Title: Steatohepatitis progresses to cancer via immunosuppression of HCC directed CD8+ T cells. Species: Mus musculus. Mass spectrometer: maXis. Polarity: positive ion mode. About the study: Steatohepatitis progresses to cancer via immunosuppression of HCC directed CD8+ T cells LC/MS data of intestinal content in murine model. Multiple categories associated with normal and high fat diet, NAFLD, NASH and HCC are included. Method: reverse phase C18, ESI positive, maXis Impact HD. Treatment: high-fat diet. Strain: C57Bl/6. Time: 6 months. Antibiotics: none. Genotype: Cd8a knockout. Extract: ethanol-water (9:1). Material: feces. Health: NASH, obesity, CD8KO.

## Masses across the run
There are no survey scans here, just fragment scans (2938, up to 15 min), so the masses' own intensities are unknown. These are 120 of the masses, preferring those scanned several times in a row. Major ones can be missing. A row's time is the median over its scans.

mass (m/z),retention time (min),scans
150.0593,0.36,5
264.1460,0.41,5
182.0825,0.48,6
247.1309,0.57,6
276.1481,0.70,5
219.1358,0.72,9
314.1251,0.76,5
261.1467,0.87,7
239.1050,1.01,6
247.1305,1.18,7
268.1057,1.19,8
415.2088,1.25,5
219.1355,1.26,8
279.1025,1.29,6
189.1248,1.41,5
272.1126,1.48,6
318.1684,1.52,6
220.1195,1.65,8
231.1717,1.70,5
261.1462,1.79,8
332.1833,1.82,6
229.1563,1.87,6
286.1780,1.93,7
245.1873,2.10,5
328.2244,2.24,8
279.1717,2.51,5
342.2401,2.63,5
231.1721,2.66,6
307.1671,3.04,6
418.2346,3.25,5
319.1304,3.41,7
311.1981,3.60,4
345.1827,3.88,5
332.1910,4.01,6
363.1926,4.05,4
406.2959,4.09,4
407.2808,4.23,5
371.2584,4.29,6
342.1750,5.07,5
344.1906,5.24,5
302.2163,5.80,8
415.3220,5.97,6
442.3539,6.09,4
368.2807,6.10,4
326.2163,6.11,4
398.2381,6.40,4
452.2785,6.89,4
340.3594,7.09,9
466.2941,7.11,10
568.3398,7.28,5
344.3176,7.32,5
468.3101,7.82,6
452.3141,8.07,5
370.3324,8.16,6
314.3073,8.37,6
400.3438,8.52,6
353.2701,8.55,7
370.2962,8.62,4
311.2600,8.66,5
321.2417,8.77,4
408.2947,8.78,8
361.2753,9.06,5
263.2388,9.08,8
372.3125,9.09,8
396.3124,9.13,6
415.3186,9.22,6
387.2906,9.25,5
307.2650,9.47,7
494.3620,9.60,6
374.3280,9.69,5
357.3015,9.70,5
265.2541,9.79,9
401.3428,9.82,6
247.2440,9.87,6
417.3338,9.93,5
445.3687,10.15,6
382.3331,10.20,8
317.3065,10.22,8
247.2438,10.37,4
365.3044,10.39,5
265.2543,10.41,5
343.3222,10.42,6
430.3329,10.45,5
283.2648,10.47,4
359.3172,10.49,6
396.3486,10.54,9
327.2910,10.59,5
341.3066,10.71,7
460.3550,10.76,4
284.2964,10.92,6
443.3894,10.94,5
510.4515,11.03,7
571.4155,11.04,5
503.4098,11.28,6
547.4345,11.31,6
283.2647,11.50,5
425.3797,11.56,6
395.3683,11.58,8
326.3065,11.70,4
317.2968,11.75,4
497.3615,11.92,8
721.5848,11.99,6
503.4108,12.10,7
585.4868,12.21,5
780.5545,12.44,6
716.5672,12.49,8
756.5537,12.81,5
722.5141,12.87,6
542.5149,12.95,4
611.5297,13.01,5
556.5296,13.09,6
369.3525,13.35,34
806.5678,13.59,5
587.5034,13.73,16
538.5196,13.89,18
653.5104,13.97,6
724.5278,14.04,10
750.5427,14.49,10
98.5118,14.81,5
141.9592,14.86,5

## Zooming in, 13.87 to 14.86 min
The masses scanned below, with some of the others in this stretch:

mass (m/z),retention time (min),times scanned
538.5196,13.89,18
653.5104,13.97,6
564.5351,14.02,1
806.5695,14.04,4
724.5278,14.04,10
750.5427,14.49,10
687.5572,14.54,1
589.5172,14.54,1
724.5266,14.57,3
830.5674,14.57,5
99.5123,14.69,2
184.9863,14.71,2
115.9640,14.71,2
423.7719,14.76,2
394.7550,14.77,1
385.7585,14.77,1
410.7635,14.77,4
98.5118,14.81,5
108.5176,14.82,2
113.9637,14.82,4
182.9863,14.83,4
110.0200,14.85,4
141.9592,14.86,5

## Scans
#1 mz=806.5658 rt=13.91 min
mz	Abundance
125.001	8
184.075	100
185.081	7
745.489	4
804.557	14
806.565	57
Likely formula C46H80NO8P ([M+H]+, ion C46H81NO8P+). Likely class: Glycerophospholipids.
Peaks:
806.565: C46H81NO8P+ precursor
125.001: C2H6O4P+

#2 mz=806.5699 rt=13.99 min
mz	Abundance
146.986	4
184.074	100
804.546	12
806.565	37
Likely formula C46H80NO8P ([M+H]+, ion C46H81NO8P+). Likely class: Glycerophospholipids.
Peaks:
806.565: C46H81NO8P+ precursor
184.074: C5H15NO4P+
146.986: C4H4O4P+

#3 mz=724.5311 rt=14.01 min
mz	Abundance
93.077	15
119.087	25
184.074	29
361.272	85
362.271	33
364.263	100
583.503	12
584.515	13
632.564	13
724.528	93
The ion is C41H75NO7P+. Likely class: Glycerophospholipids.
Peaks:
724.528: C41H75NO7P+ precursor
632.564: C40H74NO4+ (CHO3P lost)
584.515: C35H71NO3P+
362.271: C22H36NO3+
361.272: C23H37O3+
184.074: C5H15NO4P+
119.087: C9H11+

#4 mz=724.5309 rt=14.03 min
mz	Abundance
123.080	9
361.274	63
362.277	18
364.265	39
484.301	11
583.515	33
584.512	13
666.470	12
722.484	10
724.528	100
The ion is C41H75NO7P+. Likely class: Glycerophospholipids.
Peaks:
724.528: C41H75NO7P+ precursor
364.265: C25H34NO+
361.274: C23H37O3+
123.080: C8H11O+

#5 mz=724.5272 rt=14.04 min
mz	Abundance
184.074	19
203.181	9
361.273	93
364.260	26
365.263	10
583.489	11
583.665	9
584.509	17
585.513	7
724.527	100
Best ion formula, uncertain: C41H75NO7P+. Likely class: Glycerophospholipids.
Peaks:
724.527: C41H75NO7P+ precursor
583.489: C35H68O4P+
364.260: C18H39NO4P+
361.273: C23H37O3+
203.181: C15H23+
184.074: C5H15NO4P+

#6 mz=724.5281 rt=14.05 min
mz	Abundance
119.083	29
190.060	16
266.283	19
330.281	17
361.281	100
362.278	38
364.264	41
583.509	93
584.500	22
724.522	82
Neutral losses: C2H8NO4P to 583.509.

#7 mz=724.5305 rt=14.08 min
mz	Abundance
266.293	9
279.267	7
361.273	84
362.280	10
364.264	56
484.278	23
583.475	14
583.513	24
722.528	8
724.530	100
Likely formula C41H74NO7P ([M+H]+, ion C41H75NO7P+). Likely class: Glycerophospholipids.
Peaks:
724.530: C41H75NO7P+ precursor
583.513: C39H67O3+
362.280: C23H38O3+•
361.273: C23H37O3+
279.267: C19H35O+

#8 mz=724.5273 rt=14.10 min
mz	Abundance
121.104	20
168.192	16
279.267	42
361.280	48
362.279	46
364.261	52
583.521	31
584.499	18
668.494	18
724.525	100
The ion is C41H75NO7P+. A better scan would help confirm this.

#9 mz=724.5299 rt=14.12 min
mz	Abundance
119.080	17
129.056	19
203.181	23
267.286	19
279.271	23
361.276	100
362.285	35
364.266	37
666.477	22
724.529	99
Likely formula C41H74NO7P ([M+H]+, ion C41H75NO7P+). Likely class: Glycerophospholipids.
Peaks:
724.529: C41H75NO7P+ precursor
364.266: C25H34NO+
361.276: C23H37O3+
279.271: C19H35O+
203.181: C15H23+

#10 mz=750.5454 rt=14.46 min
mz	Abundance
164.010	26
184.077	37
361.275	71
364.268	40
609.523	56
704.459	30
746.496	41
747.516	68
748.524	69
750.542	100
Best ion formula, uncertain: C43H77NO7P+.

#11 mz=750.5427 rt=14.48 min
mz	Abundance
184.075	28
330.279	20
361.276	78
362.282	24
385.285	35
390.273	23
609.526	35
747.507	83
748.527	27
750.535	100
Neutral losses: C2H8NO4P to 609.526.

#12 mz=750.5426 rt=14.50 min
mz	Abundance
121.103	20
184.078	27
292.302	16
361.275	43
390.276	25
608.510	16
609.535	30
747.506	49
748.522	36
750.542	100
Best ion formula, uncertain: C43H77NO7P+.

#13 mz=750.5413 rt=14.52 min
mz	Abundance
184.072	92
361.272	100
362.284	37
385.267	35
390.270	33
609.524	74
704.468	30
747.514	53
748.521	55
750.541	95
The ion is C43H77NO7P+. A better scan would help confirm this.

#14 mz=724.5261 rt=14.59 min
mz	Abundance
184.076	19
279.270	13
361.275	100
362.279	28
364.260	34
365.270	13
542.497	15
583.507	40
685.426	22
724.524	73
The ion is C41H75NO7P+.
Peaks:
724.524: C41H75NO7P+ precursor
583.507: C39H67O3+
542.497: C36H64NO2+
365.270: C22H37O4+
364.260: C18H39NO4P+
361.275: C23H37O3+
279.270: C19H35O+
184.076: C12H10NO+

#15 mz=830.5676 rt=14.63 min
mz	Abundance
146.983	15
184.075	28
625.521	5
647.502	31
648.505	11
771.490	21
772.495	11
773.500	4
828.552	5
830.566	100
Best ion formula, uncertain: C46H82NNaO8P+.
Peaks:
830.566: C46H82NNaO8P+ precursor
772.495: C42H72NNaO8P+ (C4H10 lost)
771.490: C43H73NaO8P+ (C3H9N lost)
146.983: C2H5NaO4P+

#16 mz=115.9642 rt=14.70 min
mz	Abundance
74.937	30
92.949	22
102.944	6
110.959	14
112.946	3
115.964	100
Reads as inorganic or metal-containing ion.

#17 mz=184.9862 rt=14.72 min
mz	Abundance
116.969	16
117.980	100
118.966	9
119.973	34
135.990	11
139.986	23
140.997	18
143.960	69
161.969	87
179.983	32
Reads as inorganic or metal-containing ion.

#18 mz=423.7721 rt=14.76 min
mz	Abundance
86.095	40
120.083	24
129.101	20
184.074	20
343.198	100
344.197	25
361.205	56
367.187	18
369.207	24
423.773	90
No annotation.

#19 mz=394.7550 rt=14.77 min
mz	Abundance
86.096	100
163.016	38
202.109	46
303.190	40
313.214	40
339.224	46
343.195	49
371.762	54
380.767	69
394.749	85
Small ions: 86.096 C5H12N+.

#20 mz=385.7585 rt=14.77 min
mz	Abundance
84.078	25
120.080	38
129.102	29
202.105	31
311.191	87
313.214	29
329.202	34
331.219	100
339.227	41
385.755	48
No annotation.

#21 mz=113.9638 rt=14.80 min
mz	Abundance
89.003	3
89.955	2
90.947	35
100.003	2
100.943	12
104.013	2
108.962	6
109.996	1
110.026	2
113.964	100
Reads as inorganic or metal-containing ion.

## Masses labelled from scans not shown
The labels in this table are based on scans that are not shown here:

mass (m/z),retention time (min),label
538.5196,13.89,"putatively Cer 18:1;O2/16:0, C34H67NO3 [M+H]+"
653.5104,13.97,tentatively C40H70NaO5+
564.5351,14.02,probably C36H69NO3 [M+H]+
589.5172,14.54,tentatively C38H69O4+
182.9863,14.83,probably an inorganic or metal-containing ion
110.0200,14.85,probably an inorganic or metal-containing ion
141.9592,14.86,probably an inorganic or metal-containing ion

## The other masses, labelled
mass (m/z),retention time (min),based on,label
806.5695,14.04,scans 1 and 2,probably C46H80NO8P [M+H]+
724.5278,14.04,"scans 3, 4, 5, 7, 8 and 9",probably C41H74NO7P [M+H]+
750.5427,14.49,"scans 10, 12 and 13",tentatively C43H77NO7P+
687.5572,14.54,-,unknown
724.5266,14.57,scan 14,C41H75NO7P+
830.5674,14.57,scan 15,tentatively C46H82NNaO8P+
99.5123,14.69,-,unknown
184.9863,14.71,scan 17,probably an inorganic or metal-containing ion
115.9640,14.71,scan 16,probably an inorganic or metal-containing ion
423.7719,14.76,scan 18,unknown
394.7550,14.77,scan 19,unknown
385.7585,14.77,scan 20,unknown
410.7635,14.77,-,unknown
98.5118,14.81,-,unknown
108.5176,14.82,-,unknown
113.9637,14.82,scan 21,probably an inorganic or metal-containing ion